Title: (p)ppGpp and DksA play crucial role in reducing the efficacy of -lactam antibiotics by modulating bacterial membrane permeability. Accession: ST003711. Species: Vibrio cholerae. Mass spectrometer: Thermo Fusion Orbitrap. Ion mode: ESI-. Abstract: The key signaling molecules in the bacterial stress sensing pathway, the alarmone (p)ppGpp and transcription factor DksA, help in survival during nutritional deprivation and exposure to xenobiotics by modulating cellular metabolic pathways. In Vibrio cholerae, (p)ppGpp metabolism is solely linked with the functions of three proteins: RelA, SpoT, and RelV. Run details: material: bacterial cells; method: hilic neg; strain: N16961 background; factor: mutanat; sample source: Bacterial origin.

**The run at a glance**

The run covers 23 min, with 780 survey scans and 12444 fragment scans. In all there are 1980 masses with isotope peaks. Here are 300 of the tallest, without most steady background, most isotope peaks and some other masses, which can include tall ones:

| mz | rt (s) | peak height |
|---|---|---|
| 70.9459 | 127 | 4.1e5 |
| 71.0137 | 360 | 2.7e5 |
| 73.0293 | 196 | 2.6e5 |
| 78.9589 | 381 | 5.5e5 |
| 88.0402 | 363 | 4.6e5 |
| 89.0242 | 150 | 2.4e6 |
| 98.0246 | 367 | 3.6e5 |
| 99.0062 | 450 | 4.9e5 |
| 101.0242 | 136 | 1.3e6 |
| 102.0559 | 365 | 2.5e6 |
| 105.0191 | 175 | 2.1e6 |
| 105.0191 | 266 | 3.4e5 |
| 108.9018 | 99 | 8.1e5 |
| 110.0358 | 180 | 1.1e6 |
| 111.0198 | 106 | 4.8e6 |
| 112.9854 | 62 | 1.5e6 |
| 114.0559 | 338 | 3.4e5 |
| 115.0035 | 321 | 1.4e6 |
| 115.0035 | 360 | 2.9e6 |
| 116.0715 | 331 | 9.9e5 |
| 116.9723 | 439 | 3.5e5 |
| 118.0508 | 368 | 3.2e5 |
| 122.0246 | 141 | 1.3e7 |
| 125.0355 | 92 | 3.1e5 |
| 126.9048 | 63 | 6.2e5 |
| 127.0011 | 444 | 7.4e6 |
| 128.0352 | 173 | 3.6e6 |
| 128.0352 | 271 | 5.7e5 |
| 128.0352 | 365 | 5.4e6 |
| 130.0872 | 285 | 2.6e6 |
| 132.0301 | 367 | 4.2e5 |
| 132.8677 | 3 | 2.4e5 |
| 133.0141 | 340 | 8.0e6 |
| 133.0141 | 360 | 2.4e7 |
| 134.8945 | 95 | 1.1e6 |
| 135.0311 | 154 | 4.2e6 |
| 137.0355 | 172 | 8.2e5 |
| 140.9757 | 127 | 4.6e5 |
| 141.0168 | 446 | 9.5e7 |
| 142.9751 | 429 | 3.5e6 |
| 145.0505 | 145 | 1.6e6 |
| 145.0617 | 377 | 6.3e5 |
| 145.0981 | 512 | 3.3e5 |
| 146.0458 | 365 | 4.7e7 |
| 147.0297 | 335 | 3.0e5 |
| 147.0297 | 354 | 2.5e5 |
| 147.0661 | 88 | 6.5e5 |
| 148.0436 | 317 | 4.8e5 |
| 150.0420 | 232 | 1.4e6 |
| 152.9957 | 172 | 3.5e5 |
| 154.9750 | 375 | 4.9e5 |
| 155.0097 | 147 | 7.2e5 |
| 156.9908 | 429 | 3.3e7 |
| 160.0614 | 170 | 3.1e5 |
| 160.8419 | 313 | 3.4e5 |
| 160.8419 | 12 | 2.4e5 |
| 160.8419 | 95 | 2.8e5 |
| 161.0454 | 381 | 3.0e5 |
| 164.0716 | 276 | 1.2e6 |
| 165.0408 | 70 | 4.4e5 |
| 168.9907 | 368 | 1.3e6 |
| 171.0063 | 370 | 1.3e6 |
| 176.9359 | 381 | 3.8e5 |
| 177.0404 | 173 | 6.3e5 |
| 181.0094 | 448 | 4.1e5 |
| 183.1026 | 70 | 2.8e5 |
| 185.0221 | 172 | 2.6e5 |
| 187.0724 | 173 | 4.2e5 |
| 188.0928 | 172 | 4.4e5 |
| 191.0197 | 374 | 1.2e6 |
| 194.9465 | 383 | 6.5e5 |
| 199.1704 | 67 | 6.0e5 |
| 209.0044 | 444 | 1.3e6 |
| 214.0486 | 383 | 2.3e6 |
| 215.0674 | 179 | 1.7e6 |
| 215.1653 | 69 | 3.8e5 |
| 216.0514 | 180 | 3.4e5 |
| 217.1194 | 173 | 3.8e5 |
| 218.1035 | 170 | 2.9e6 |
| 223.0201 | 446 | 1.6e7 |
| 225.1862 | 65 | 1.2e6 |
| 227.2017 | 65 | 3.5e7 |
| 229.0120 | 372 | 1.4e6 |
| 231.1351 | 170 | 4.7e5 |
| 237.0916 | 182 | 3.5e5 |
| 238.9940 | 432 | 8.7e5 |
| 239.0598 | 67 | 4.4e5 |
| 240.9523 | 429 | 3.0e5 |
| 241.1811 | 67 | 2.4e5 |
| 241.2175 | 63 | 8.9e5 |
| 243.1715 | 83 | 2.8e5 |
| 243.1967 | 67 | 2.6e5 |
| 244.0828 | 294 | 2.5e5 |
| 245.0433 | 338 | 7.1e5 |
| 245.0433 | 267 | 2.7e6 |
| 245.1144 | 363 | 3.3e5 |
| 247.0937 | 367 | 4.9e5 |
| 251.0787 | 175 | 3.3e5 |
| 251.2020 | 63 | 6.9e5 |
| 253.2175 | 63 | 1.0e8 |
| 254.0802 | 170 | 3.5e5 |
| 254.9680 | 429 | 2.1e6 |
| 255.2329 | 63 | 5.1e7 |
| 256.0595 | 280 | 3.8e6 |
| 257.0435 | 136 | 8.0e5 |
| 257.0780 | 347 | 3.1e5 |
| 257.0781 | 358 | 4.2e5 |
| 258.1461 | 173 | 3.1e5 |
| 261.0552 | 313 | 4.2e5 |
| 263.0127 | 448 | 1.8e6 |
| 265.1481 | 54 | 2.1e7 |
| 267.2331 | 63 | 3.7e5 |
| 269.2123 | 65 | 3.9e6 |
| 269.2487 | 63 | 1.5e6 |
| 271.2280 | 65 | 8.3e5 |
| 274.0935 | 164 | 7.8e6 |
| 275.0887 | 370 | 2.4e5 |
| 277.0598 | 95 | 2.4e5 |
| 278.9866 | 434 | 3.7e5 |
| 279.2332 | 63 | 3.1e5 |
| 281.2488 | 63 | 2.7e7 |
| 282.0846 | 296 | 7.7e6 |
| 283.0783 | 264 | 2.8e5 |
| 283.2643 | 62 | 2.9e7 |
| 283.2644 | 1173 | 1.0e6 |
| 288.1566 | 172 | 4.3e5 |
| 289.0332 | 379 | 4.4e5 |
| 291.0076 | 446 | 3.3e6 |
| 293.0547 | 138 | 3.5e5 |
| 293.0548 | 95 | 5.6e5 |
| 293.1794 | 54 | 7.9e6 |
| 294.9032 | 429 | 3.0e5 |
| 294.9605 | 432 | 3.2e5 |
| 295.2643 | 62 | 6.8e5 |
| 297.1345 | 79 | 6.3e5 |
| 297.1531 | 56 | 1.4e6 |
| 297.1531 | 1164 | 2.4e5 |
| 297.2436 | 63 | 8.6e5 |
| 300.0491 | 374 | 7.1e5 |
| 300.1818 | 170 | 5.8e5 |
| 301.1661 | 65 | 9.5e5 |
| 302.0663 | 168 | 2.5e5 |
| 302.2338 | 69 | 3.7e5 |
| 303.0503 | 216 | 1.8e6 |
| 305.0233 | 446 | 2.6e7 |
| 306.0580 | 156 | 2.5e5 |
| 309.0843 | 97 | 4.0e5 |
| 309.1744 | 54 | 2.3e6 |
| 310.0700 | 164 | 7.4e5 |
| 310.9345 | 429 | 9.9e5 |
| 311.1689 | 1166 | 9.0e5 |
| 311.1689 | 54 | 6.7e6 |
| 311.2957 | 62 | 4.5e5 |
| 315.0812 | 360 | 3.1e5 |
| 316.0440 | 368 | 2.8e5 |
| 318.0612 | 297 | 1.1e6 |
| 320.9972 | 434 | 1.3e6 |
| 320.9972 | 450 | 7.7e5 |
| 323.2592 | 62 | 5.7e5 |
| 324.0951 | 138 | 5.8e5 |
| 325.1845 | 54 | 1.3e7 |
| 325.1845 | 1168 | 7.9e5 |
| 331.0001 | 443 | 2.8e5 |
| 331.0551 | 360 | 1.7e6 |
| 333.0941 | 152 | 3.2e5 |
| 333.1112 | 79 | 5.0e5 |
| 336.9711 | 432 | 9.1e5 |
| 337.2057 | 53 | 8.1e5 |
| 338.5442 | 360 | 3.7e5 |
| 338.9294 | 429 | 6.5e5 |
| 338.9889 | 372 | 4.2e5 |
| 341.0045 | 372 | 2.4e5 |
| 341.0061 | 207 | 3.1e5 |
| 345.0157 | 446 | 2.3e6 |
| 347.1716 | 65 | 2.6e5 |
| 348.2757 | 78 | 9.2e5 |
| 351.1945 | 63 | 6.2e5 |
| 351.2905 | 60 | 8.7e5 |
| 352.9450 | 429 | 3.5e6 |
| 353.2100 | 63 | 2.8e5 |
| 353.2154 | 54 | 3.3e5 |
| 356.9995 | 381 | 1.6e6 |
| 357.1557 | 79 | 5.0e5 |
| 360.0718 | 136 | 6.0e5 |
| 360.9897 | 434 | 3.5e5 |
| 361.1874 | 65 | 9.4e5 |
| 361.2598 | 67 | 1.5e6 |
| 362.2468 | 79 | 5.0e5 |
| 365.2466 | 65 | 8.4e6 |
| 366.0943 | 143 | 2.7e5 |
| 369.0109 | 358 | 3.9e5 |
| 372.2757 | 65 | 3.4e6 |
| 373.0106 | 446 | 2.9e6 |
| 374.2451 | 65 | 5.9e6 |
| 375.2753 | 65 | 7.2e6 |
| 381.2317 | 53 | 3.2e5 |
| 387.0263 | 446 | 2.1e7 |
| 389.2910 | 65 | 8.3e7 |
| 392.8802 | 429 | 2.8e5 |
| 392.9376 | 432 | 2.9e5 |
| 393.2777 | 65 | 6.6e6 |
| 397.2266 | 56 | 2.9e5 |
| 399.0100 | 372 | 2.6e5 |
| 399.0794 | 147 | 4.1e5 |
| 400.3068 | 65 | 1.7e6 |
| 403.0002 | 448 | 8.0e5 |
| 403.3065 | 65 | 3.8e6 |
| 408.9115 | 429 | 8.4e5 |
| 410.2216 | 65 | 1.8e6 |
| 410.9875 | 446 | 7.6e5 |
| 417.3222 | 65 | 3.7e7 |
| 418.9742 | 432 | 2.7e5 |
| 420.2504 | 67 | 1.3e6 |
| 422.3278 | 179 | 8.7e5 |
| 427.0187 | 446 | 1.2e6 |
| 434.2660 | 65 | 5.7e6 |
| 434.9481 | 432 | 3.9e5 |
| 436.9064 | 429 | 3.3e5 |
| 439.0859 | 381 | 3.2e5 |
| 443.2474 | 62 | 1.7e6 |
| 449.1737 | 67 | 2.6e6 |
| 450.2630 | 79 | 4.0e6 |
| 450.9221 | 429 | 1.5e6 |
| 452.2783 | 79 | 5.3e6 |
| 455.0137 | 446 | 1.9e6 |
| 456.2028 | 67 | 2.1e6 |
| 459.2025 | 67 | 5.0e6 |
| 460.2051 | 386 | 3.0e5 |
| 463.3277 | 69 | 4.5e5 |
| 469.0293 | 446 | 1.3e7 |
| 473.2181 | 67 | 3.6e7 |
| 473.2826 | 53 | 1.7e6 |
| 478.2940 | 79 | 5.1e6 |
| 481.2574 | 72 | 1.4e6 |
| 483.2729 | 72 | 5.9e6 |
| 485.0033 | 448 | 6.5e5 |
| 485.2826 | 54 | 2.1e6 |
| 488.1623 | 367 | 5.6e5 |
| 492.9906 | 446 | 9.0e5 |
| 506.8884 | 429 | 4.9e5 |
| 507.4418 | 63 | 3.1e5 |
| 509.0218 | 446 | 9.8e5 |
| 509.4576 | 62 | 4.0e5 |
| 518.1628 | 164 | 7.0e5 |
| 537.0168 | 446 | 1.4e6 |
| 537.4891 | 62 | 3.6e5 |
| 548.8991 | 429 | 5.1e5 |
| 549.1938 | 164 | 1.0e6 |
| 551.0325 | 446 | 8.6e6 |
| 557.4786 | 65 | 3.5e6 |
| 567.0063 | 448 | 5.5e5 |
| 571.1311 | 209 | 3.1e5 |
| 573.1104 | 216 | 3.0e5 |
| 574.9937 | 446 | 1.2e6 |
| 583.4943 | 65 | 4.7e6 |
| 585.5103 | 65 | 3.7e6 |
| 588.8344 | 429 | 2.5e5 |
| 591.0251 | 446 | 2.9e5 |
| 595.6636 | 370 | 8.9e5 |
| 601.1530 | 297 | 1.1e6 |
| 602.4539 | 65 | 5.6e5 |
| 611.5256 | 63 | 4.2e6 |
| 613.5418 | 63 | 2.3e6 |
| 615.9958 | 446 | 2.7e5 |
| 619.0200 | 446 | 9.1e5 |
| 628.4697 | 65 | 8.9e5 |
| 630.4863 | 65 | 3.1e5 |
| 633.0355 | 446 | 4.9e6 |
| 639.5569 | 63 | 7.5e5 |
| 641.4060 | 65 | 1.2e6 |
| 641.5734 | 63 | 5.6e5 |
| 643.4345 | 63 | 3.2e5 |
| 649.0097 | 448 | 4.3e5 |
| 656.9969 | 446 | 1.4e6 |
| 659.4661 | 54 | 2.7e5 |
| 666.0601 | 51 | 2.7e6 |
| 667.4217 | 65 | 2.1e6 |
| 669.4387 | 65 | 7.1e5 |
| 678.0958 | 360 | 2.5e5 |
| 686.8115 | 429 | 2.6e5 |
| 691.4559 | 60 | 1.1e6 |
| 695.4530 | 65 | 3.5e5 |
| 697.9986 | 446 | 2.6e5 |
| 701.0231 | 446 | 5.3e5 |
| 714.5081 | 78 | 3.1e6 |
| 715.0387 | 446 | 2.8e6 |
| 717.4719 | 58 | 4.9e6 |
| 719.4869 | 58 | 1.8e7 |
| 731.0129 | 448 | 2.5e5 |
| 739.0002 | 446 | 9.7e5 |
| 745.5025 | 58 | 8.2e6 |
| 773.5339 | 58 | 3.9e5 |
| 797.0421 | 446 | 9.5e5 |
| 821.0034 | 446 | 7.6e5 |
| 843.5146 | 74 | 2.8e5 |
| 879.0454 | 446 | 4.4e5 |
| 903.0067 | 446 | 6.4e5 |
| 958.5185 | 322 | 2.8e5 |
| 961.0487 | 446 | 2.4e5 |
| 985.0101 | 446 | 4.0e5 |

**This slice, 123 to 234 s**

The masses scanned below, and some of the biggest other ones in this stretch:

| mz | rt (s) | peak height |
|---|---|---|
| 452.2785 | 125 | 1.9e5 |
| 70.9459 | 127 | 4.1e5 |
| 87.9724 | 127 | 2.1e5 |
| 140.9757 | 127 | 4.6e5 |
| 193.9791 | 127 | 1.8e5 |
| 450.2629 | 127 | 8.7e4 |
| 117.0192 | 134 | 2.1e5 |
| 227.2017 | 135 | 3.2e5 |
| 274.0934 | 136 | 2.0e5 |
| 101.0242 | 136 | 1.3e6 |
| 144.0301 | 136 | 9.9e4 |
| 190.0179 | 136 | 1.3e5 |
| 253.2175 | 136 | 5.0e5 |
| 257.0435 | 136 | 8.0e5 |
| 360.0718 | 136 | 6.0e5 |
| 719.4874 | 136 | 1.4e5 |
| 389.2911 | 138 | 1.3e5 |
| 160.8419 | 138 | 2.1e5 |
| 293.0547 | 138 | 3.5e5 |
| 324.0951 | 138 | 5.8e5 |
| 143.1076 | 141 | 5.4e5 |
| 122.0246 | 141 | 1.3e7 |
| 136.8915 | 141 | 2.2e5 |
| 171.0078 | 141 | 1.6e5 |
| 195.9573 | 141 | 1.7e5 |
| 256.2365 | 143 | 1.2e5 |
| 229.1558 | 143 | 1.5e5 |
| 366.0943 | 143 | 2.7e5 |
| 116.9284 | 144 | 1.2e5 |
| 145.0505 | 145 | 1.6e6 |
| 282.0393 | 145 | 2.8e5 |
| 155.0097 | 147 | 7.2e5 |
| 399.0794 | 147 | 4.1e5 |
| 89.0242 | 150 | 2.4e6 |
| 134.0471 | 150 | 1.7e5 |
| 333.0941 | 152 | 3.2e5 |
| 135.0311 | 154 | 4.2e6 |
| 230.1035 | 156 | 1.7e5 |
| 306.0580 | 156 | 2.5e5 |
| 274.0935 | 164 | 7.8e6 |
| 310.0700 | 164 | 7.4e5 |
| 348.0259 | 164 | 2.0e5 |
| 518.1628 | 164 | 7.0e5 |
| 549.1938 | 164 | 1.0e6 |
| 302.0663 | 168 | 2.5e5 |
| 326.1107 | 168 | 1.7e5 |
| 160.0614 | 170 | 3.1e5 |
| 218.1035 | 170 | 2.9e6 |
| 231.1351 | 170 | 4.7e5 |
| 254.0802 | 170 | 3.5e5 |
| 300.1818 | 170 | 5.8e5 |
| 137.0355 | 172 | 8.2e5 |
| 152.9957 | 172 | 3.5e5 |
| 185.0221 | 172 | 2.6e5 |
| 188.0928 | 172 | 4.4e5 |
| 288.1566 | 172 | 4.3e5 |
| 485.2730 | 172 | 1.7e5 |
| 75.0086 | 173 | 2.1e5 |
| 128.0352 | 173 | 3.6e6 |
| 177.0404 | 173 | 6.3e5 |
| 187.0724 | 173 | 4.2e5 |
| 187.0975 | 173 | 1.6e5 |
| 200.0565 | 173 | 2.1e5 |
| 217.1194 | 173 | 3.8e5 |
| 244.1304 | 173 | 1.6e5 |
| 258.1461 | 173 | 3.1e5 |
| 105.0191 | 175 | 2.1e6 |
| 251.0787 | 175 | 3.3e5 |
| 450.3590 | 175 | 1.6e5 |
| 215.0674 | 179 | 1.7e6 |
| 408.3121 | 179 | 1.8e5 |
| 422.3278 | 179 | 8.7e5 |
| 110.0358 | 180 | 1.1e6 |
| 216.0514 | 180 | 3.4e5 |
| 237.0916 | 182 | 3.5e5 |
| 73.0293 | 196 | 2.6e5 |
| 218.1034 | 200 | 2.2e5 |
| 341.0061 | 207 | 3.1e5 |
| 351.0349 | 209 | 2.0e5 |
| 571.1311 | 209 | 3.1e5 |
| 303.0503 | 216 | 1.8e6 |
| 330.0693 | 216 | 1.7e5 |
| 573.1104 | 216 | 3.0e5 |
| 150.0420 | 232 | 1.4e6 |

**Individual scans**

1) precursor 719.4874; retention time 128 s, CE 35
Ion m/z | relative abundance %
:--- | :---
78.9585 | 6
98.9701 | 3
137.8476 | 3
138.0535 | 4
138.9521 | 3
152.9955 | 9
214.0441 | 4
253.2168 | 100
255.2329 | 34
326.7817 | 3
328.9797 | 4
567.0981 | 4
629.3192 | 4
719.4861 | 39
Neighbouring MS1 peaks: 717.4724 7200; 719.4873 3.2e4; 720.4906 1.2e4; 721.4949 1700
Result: Fragments are those of a phosphatidylglycerol (or its isomer BMP). Mass fits PG 16:0_16:1, C38H73O10P, as [M-H]-.
Peak assignments: m/z 719.4861 C38H72O10P- precursor | m/z 255.2329 C16H31O2- | m/z 253.2168 C16H29O2- | m/z 152.9955 C3H6O5P- | m/z 78.9585 O3P-

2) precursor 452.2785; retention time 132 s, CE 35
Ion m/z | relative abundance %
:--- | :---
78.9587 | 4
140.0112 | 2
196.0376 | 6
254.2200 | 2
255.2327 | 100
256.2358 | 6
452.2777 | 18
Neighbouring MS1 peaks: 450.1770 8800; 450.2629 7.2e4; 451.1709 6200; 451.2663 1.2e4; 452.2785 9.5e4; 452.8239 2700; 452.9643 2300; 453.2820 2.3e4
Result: Fragments are those of a lysophosphatidylethanolamine. Mass fits LPE 16:0, C21H44NO7P, as [M-H]-.
Peak assignments: m/z 452.2777 C21H43NO7P- precursor | m/z 255.2327 C16H31O2- | m/z 196.0376 C5H11NO5P- | m/z 78.9587 O3P-

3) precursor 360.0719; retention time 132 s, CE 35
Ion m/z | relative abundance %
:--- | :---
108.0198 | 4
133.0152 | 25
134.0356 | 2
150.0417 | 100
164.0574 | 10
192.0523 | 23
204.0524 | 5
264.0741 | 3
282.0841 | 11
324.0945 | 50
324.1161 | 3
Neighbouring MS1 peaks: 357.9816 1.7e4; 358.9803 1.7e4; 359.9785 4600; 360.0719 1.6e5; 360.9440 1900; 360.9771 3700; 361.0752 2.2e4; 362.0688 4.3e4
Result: C12H15ClN5O6-; most likely C12H15N5O6 as [M+Cl]-. No structure assigned. (p = 0.98). Likely class: Purine nucleosides.
Peak assignments: m/z 324.0945 C12H14N5O6- | m/z 282.0841 C10H12N5O5- | m/z 204.0524 C8H6N5O2- | m/z 192.0523 C7H6N5O2- | m/z 164.0574 C6H6N5O- | m/z 150.0417 C5H4N5O- | m/z 108.0198 C4H2N3O-
Structure candidates for C12H15N5O6 [M+Cl]-, most likely first: CC(=O)OCC1OC(n2cnc3c(=O)[nH]c(N)nc32)C(O)C1O: 0.18 | CC(=O)Nc1nc2c(ncn2C2OC(CO)C(O)C2O)c(=O)[nH]1: 0.06 | something else: 0.76

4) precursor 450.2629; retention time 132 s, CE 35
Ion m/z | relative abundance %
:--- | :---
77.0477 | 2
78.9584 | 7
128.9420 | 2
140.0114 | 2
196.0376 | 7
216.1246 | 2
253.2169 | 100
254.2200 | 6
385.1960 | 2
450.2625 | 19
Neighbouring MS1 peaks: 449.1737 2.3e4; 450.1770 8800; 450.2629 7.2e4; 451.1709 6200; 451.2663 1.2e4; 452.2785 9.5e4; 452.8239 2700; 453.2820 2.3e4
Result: Fragments are those of a lysophosphatidylethanolamine. Mass fits LPE 16:1, C21H42NO7P, as [M-H]-.
Peak assignments: m/z 450.2625 C21H41NO7P- precursor | m/z 253.2169 C16H29O2- | m/z 196.0376 C5H11NO5P- | m/z 78.9584 O3P-

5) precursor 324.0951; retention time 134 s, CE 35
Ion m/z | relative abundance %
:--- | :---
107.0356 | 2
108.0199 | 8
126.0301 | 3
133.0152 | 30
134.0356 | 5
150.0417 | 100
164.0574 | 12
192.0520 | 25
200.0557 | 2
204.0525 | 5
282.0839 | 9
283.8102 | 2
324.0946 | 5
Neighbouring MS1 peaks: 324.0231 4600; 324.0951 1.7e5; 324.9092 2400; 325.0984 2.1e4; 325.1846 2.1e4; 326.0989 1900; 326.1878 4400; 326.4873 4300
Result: Elutes with scan 3, and the two masses fit one molecule, C12H15N5O6, as [M+Cl]- there and [M-H]- here. The ion is then C12H14N5O6-.
Peak assignments: m/z 324.0946 C12H14N5O6- precursor | m/z 282.0839 C10H12N5O5- | m/z 204.0525 C8H6N5O2- | m/z 192.0520 C7H6N5O2- | m/z 164.0574 C6H6N5O- | m/z 150.0417 C5H4N5O- | m/z 134.0356 C6H4N3O- | m/z 108.0199 C4H2N3O-

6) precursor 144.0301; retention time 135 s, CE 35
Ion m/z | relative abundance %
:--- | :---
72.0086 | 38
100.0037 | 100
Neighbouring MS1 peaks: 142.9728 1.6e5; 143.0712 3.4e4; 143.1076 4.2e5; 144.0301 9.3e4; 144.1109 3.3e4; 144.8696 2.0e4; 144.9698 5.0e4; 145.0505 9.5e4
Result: Ion formula C5H6NO4-; adduct and structure open. (p = 0.97).
Peak assignments: m/z 100.0037 C3H2NO3- | m/z 72.0086 C2H2NO2-

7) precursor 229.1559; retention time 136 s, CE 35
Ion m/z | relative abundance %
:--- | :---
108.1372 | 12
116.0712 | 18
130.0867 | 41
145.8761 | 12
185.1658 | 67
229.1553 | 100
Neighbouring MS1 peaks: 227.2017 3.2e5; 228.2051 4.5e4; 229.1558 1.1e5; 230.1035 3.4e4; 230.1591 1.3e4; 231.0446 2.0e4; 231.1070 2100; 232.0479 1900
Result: C11H21N2O3-; most likely C11H22N2O3 as [M-H]-. No structure assigned. (p = 0.98). Likely class: Carboxylic acids and derivatives.
Peak assignments: m/z 229.1553 C11H21N2O3- precursor | m/z 185.1658 C10H21N2O- | m/z 130.0867 C6H12NO2- | m/z 116.0712 C5H10NO2-
Structure candidates for C11H22N2O3 [M-H]-, most likely first: Valylleucine, CC(C)CC(NC(=O)C(N)C(C)C)C(=O)O: 0.24 | ValylIsoleucine, CCC(C)C(NC(=O)C(N)C(C)C)C(=O)O: 0.15 | Leucylvaline, CC(C)CC(N)C(=O)NC(C(=O)O)C(C)C: 0.03 | something else: 0.58

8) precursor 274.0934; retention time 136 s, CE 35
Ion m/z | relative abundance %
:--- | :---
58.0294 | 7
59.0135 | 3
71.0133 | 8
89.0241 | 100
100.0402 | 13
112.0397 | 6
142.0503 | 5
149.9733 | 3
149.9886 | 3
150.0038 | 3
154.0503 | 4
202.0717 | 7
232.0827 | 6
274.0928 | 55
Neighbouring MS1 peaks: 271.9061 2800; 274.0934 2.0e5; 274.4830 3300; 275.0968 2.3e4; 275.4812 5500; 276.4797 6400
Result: C11H16NO7-; most likely C11H17NO7 as [M-H]-. No structure assigned. (p = 0.97).
Peak assignments: m/z 274.0928 C11H16NO7- precursor | m/z 232.0827 C9H14NO6- | m/z 202.0717 C8H12NO5- | m/z 142.0503 C6H8NO3- | m/z 112.0397 C5H6NO2- | m/z 100.0402 C4H6NO2- | m/z 89.0241 C3H5O3- | m/z 71.0133 C3H3O2- | m/z 58.0294 C2H4NO-
Structure candidates for C11H17NO7 [M-H]-, most likely first: CC(O)=NC1C2OCC(O2)C(O)C1OC(C)C(=O)O: 0.43 | CC(=O)NC1C2COC(O2)C(O)C1OC(C)C(=O)O: 0.06 | something else: 0.51

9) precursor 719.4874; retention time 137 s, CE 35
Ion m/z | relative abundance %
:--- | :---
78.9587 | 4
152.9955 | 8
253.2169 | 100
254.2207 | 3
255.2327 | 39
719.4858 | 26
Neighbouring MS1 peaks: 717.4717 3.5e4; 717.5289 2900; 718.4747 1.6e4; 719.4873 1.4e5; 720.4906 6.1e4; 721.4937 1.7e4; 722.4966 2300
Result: The fragments point to phosphatidylglycerol (or its isomer BMP): PG 16:0_16:1, C38H73O10P, [M-H]-.
Peak assignments: m/z 719.4858 C38H72O10P- precursor | m/z 255.2327 C16H31O2- | m/z 253.2169 C16H29O2- | m/z 152.9955 C3H6O5P- | m/z 78.9587 O3P-

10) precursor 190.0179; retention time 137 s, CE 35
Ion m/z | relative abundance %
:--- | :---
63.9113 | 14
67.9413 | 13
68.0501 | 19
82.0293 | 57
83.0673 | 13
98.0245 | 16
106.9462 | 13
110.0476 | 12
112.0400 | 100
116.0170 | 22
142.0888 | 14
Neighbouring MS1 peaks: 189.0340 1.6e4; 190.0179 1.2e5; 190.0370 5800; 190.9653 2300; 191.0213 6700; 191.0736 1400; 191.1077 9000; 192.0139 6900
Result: C6H8NO4S-; most likely C6H9NO4S as [M-H]-. No structure assigned. (p = 0.95). Likely class: Carboxylic acids and derivatives.
Peak assignments: m/z 116.0170 C4H6NOS- | m/z 112.0400 C5H6NO2- | m/z 98.0245 C4H4NO2- | m/z 82.0293 C4H4NO- | m/z 68.0501 C4H6N-
Structure candidates for C6H9NO4S [M-H]-, most likely first: O=C(O)C(CS)NC(=O)C1CO1 (in silico): 0.09 | 2-methyl-1,3-thiazolidine-2,4-dicarboxylic acid, CC1(C(=O)O)NC(C(=O)O)CS1: 0.05 | 2-(2-hydroxyacetyl)-1,3-thiazolidine-4-carboxylic acid, O=C(O)C1CSC(C(=O)CO)N1: 0.03 | O=C(O)C1CSC(CO)C(=O)N1 (in silico): 0.03 | something else: 0.80

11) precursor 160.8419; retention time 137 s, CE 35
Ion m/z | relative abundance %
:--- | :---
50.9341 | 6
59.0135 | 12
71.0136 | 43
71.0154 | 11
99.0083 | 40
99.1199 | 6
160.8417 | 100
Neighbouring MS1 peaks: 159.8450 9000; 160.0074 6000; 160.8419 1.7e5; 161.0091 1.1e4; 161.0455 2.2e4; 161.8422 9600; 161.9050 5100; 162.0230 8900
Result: Not annotated.

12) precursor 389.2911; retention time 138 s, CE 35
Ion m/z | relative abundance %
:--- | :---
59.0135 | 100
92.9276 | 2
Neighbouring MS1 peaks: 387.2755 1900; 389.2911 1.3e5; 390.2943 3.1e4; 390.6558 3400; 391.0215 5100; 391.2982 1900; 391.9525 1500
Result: Best ion formula, uncertain: C21H41O6-. (p = 0.75).
Peak assignments: m/z 59.0135 C2H3O2-

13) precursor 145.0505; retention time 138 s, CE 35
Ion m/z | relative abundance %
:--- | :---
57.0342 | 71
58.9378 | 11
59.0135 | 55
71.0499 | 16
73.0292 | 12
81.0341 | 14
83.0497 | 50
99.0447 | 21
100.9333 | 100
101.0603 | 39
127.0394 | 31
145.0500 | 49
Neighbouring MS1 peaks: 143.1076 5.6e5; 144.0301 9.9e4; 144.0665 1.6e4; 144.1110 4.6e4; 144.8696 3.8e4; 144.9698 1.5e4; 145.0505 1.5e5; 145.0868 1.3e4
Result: Ion formula C6H9O4-; adduct and structure open. (p = 1.00).
Peak assignments: m/z 145.0500 C6H9O4- precursor | m/z 127.0394 C6H7O3- | m/z 101.0603 C5H9O2- | m/z 99.0447 C5H7O2- | m/z 83.0497 C5H7O- | m/z 81.0341 C5H5O- | m/z 73.0292 C3H5O2- | m/z 71.0499 C4H7O- | m/z 59.0135 C2H3O2- | m/z 57.0342 C3H5O-

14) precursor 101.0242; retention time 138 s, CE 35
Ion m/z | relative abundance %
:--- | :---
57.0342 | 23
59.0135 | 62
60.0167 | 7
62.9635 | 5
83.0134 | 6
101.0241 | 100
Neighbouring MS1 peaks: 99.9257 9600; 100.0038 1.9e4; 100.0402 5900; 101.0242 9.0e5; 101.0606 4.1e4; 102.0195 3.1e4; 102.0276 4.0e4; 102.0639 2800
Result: Ion formula C4H5O3-; adduct and structure open. (p = 0.97).
Peak assignments: m/z 101.0241 C4H5O3- precursor | m/z 83.0134 C4H3O2- | m/z 59.0135 C2H3O2- | m/z 57.0342 C3H5O-

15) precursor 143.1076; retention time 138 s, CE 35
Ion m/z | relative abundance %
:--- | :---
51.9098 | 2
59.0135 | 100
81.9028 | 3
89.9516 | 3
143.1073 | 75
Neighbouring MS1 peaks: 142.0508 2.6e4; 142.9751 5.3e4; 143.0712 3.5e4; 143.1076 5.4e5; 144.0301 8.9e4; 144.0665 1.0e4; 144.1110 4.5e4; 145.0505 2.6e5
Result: C8H15O2-; most likely C8H16O2 as [M-H]-. No structure assigned. (p = 0.78).
Peak assignments: m/z 143.1073 C8H15O2- precursor | m/z 59.0135 C2H3O2-
Structure candidates for C8H16O2 [M-H]-, most likely first: Hexyl acetate, CCCCCCOC(C)=O: 0.25 | something else: 0.75

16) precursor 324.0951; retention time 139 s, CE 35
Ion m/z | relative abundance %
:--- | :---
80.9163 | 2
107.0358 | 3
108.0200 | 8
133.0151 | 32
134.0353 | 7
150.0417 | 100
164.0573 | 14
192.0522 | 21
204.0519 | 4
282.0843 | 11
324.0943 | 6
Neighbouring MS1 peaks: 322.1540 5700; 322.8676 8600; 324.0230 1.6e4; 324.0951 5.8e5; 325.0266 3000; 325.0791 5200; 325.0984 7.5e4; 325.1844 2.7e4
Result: Comes out with scan 3, and together they fit one molecule, C12H15N5O6, as [M+Cl]- there and [M-H]- here. The ion is then C12H14N5O6-.
Peak assignments: m/z 324.0943 C12H14N5O6- precursor | m/z 282.0843 C10H12N5O5- | m/z 204.0519 C8H6N5O2- | m/z 192.0522 C7H6N5O2- | m/z 164.0573 C6H6N5O- | m/z 150.0417 C5H4N5O- | m/z 134.0353 C6H4N3O- | m/z 108.0200 C4H2N3O-

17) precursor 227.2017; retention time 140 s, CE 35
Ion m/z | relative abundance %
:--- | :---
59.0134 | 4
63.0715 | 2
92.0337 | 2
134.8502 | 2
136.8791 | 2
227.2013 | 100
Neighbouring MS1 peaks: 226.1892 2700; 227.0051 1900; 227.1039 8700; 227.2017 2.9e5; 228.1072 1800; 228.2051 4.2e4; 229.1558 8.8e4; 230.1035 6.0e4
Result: Ion formula C14H27O2-; adduct and structure open.

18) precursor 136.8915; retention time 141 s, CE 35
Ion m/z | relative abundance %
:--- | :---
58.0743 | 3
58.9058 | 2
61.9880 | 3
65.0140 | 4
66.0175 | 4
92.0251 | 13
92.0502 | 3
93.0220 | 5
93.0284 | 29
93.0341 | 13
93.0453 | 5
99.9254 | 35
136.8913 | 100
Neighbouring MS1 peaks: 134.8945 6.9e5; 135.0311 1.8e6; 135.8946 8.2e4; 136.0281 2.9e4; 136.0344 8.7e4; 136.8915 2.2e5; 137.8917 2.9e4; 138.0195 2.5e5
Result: Reads as inorganic or metal-containing ion. This scan alone may not settle the call. (p = 0.78)

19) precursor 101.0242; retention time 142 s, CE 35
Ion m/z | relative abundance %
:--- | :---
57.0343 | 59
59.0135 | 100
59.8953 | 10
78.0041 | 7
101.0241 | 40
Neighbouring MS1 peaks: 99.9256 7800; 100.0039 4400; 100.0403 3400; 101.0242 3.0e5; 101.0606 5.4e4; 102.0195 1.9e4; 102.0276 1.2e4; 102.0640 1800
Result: Ion formula C4H5O3-; adduct and structure open. (p = 0.92).
Peak assignments: m/z 101.0241 C4H5O3- precursor | m/z 59.0135 C2H3O2- | m/z 57.0343 C3H5O-

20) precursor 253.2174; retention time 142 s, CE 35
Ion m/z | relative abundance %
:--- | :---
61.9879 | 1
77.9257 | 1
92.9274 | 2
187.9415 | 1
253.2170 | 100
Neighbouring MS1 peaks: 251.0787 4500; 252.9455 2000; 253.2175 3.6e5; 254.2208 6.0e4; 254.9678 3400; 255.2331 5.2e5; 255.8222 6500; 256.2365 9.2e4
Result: Best ion formula, uncertain: C16H29O2-.

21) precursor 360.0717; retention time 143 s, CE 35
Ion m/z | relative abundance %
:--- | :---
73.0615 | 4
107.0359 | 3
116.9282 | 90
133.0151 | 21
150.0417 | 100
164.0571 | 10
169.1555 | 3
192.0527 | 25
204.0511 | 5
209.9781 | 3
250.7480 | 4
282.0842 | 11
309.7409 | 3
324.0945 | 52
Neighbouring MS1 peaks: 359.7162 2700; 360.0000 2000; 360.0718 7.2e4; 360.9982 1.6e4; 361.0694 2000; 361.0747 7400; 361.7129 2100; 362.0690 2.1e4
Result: C12H15ClN5O6-; most likely C12H15N5O6 as [M+Cl]-. No structure assigned. (p = 0.94). Likely class: Purine nucleosides.
Peak assignments: m/z 324.0945 C12H14N5O6- | m/z 282.0842 C10H12N5O5- | m/z 192.0527 C7H6N5O2- | m/z 164.0571 C6H6N5O- | m/z 150.0417 C5H4N5O-
Structure candidates for C12H15N5O6 [M+Cl]-, most likely first: CC(=O)OCC1OC(n2cnc3c(=O)[nH]c(N)nc32)C(O)C1O: 0.18 | CC(=O)Nc1nc2c(ncn2C2OC(CO)C(O)C2O)c(=O)[nH]1: 0.06 | something else: 0.76

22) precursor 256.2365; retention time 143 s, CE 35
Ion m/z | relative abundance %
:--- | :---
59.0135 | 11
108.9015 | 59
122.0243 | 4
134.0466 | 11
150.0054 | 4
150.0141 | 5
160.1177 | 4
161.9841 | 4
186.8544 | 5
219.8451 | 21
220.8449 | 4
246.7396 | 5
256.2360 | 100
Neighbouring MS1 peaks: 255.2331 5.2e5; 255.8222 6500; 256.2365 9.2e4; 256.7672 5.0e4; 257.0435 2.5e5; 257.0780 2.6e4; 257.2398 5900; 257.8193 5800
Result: Ion formula C16H31O2-; adduct and structure open. What was isolated is the M+1 isotope of that ion.

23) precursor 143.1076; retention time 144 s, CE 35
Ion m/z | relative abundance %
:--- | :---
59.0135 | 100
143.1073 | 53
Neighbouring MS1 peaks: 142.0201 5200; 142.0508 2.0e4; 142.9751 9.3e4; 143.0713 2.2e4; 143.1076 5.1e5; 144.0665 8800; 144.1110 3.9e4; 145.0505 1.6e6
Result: C8H15O2-; most likely C8H16O2 as [M-H]-. No structure assigned. (p = 0.75).
Peak assignments: m/z 143.1073 C8H15O2- precursor | m/z 59.0135 C2H3O2-
Structure candidates for C8H16O2 [M-H]-, most likely first: Hexyl acetate, CCCCCCOC(C)=O: 0.25 | something else: 0.75

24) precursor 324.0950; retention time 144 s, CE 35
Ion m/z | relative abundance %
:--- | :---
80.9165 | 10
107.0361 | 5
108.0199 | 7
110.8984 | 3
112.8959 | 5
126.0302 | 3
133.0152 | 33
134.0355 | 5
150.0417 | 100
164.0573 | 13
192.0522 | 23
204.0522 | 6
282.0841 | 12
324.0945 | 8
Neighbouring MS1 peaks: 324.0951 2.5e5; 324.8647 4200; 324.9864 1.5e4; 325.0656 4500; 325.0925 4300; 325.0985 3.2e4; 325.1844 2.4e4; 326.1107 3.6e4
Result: Appears at about the same time as scan 3, and together they fit one molecule, C12H15N5O6, as [M+Cl]- there and [M-H]- here. So this ion is probably C12H14N5O6-.
Peak assignments: m/z 324.0945 C12H14N5O6- precursor | m/z 282.0841 C10H12N5O5- | m/z 204.0522 C8H6N5O2- | m/z 192.0522 C7H6N5O2- | m/z 164.0573 C6H6N5O- | m/z 150.0417 C5H4N5O- | m/z 134.0355 C6H4N3O- | m/z 108.0199 C4H2N3O- | m/z 107.0361 C4H3N4-

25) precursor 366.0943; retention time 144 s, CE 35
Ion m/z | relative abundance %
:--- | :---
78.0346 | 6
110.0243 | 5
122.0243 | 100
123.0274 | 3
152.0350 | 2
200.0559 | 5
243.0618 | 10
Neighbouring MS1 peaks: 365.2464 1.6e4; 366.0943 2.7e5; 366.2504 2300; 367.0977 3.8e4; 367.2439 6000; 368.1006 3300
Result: C15H16N3O8- fits the precursor's mass; [M-H]- of C15H17N3O8. Structure not assigned.
Peak assignments: m/z 243.0618 C9H11N2O6- | m/z 200.0559 C8H10NO5- | m/z 122.0243 C6H4NO2- | m/z 110.0243 C5H4NO2- | m/z 78.0346 C5H4N-

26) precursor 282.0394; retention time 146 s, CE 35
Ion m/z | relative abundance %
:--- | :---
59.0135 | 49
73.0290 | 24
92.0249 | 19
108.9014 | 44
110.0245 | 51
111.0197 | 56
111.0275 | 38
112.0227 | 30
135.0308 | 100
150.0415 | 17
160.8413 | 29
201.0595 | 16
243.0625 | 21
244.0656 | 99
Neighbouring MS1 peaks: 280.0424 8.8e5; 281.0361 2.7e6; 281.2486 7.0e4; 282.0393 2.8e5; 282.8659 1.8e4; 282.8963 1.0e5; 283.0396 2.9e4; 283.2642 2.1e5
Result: No confident match or formula.

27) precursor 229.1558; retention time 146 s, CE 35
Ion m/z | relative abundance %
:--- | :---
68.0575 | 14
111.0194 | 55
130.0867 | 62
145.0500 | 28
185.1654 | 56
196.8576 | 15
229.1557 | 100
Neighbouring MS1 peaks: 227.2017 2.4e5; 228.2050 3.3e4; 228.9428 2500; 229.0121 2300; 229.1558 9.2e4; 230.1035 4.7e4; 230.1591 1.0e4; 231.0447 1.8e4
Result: C11H21N2O3-; most likely C11H22N2O3 as [M-H]-. No structure assigned. (p = 0.99). Likely class: Carboxylic acids and derivatives.
Peak assignments: m/z 229.1557 C11H21N2O3- precursor | m/z 185.1654 C10H21N2O- | m/z 130.0867 C6H12NO2- | m/z 111.0194 C4H3N2O2-
Structure candidates for C11H22N2O3 [M-H]-, most likely first: Valylleucine, CC(C)CC(NC(=O)C(N)C(C)C)C(=O)O: 0.22 | ValylIsoleucine, CCC(C)C(NC(=O)C(N)C(C)C)C(=O)O: 0.10 | something else: 0.68

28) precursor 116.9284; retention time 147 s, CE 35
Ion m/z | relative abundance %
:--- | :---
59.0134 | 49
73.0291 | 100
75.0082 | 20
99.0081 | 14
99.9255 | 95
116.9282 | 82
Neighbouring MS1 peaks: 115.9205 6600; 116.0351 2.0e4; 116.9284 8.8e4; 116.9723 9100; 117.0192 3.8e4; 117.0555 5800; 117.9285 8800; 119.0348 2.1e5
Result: Not annotated.

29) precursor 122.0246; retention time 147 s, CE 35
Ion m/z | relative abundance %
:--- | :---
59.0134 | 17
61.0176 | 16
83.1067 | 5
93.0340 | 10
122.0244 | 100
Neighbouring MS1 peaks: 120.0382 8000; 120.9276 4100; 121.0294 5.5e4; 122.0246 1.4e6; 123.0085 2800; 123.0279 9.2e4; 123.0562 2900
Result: Best ion formula, uncertain: C6H4NO2-. This scan alone may not settle the call.

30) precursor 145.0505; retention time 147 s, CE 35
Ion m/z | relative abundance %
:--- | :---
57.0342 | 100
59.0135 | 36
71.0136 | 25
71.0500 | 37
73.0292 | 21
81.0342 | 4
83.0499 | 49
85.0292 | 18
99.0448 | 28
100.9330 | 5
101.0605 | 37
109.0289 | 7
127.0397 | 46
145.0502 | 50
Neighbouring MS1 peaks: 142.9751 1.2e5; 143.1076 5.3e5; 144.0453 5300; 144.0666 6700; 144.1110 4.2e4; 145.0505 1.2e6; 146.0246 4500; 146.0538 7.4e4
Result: Ion formula C6H9O4-; adduct and structure open. (p = 1.00).
Peak assignments: m/z 145.0502 C6H9O4- precursor | m/z 127.0397 C6H7O3- | m/z 109.0289 C6H5O2- | m/z 101.0605 C5H9O2- | m/z 99.0448 C5H7O2- | m/z 85.0292 C4H5O2- | m/z 83.0499 C5H7O- | m/z 73.0292 C3H5O2- | m/z 71.0500 C4H7O- | m/z 71.0136 C3H3O2- | m/z 59.0135 C2H3O2- | m/z 57.0342 C3H5O-

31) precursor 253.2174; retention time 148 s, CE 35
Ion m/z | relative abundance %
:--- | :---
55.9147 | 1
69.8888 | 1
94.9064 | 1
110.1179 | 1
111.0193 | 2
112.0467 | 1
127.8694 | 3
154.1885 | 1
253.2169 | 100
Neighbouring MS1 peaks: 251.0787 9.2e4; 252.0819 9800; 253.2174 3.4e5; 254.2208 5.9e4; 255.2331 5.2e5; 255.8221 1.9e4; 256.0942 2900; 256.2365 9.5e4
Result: Best ion formula, uncertain: C16H29O2-.

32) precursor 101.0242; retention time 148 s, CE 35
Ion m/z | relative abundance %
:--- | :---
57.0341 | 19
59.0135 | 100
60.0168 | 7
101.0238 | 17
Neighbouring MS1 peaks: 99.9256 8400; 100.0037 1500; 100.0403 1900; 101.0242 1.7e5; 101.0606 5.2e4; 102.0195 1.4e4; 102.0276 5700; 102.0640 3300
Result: Ion formula C4H5O3-; adduct and structure open. (p = 1.00).
Peak assignments: m/z 101.0238 C4H5O3- precursor | m/z 59.0135 C2H3O2- | m/z 57.0341 C3H5O-

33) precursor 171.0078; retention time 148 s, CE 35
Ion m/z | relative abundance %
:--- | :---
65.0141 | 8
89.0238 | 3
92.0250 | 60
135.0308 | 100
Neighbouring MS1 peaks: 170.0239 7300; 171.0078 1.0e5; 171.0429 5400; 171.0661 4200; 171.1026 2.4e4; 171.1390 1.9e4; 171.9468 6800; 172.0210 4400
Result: Ion formula C5H4ClN4O-; adduct and structure open. (p = 1.00).
Peak assignments: m/z 135.0308 C5H3N4O- | m/z 92.0250 C4H2N3- | m/z 65.0141 C3HN2-

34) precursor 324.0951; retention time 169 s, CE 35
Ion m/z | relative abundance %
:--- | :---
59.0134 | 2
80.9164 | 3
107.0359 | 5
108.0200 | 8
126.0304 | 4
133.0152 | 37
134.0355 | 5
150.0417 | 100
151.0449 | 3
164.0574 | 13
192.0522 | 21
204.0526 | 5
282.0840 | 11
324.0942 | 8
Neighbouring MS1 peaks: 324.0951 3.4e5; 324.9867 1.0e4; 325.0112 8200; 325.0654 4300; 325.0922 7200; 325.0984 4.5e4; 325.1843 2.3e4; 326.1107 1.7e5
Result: This mass peaks at the same time as that of scan 3, and together they fit one molecule, C12H15N5O6, as [M+Cl]- there and [M-H]- here. That would make the ion C12H14N5O6-.
Peak assignments: m/z 324.0942 C12H14N5O6- precursor | m/z 282.0840 C10H12N5O5- | m/z 204.0526 C8H6N5O2- | m/z 192.0522 C7H6N5O2- | m/z 164.0574 C6H6N5O- | m/z 150.0417 C5H4N5O- | m/z 134.0355 C6H4N3O- | m/z 108.0200 C4H2N3O- | m/z 107.0359 C4H3N4-

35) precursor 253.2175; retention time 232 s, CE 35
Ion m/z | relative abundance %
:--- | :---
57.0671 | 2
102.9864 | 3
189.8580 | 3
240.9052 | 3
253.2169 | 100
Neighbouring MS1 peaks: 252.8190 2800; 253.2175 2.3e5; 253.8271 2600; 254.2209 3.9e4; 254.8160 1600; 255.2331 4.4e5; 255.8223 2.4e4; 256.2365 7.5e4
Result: Best ion formula, uncertain: C16H29O2-.

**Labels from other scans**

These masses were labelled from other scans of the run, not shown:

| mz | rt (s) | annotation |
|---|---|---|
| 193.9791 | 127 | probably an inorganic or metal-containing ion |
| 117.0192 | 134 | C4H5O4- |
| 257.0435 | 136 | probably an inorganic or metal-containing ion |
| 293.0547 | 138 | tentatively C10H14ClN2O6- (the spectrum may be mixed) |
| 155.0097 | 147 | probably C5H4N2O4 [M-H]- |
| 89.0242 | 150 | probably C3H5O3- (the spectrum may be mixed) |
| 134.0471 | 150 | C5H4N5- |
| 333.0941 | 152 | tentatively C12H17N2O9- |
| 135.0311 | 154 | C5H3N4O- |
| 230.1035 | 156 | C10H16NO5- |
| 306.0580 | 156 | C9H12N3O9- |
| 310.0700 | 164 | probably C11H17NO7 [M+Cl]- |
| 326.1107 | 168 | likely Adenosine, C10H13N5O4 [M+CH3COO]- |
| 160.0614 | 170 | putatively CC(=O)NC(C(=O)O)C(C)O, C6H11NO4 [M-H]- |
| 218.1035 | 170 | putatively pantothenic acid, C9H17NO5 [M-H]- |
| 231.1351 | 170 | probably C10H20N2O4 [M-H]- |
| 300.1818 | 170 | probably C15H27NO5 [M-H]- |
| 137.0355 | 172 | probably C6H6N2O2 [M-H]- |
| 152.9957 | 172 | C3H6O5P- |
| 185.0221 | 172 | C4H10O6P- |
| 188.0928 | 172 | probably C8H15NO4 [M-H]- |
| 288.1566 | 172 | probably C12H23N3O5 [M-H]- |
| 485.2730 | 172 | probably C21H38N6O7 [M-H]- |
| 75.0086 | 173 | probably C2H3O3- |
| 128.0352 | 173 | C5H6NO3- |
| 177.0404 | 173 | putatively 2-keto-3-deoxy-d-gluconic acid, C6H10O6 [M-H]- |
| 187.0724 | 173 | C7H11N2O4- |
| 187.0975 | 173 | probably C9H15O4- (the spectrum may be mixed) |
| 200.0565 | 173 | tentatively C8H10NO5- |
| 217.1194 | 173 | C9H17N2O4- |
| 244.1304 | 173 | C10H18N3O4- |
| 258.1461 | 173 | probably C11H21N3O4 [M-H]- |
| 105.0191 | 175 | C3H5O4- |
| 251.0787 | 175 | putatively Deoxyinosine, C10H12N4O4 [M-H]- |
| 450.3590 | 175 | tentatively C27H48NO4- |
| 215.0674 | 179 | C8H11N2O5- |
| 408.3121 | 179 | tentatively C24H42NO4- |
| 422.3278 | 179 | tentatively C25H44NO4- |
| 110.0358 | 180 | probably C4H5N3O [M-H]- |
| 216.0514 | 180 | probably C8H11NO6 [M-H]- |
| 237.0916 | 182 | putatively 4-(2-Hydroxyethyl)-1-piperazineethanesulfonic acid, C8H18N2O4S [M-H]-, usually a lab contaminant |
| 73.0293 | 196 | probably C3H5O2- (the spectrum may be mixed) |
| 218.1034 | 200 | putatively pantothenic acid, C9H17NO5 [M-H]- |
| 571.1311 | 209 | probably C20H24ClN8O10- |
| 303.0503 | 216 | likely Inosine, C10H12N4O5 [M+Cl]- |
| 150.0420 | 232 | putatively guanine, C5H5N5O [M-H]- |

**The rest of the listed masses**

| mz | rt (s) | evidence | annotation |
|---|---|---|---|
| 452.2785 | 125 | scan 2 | LPE 16:0, C21H44NO7P [M-H]- |
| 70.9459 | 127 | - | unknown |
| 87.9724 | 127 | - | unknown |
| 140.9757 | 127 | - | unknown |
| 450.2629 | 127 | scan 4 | LPE 16:1, C21H42NO7P [M-H]- |
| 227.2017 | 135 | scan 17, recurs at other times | probably C14H27O2- (perhaps background, or a peak's tail) |
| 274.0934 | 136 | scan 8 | probably C11H17NO7 [M-H]- |
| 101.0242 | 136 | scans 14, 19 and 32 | C4H5O3- |
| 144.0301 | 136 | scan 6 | C5H6NO4- |
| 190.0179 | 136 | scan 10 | probably C6H9NO4S [M-H]- |
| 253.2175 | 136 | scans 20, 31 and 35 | tentatively C16H29O2- |
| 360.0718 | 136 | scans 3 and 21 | probably C12H15N5O6 [M+Cl]- |
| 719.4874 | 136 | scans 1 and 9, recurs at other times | PG 16:0_16:1 or its isomer BMP, C38H73O10P [M-H]- (perhaps background, or a peak's tail) |
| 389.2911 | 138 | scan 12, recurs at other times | tentatively C21H41O6- (perhaps background, or a peak's tail) |
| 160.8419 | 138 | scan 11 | unknown |
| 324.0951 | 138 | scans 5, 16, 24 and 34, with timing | probably [M-H]- of the molecule that gives 360.0718 (C12H15N5O6) |
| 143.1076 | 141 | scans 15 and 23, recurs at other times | probably C8H16O2 [M-H]- (perhaps background, or a peak's tail) |
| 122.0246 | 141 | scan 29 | tentatively C6H4NO2- |
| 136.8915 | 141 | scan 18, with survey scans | probably an isotope peak of 134.8945 |
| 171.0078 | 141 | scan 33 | C5H4ClN4O- |
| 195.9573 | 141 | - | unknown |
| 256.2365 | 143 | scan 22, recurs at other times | perhaps an isotope peak of C16H31O2- (perhaps background, or a peak's tail) |
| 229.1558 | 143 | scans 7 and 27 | probably C11H22N2O3 [M-H]- |
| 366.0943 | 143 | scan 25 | probably C15H17N3O8 [M-H]- |
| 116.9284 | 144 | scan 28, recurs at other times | unknown (perhaps background, or a peak's tail) |
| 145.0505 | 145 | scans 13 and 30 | C6H9O4- |
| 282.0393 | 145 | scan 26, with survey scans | probably an isotope peak of 279.0391 |
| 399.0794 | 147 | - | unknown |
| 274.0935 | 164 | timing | probably [M-H]- of the molecule that gives 310.0700 (C11H17NO7) |
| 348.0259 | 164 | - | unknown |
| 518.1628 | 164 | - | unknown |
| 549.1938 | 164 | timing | probably [2M-H]- of the molecule that gives 310.0700 (C11H17NO7) |
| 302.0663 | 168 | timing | probably [M+Cl]- of the molecule that gives 326.1107 (likely Adenosine) |
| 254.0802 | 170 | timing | probably [M+Cl]- of the molecule that gives 218.1035 (putatively pantothenic acid) |
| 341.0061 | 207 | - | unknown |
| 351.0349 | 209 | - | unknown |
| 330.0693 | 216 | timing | probably [M+NO3]- of the molecule that gives 303.0503 (likely Inosine) |
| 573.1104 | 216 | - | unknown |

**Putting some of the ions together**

- At 136 s, 2 masses probably come from one molecule, C12H15N5O6: 360.0718 [M+Cl]- and 324.0951 [M-H]-.
- At 164 s, 3 masses probably come from one molecule, C11H17NO7: 310.0700 [M+Cl]-, 274.0935 [M-H]- and 549.1938 [2M-H]-.
- At 168 s, 2 masses probably come from one molecule, likely Adenosine (C10H13N5O4): 326.1107 [M+CH3COO]- and 302.0663 [M+Cl]-.
- At 170 s, 2 masses probably come from one molecule, putatively pantothenic acid (C9H17NO5): 218.1035 [M-H]- and 254.0802 [M+Cl]-.
- At 216 s, 2 masses probably come from one molecule, likely Inosine (C10H12N4O5): 303.0503 [M+Cl]- and 330.0693 [M+NO3]-.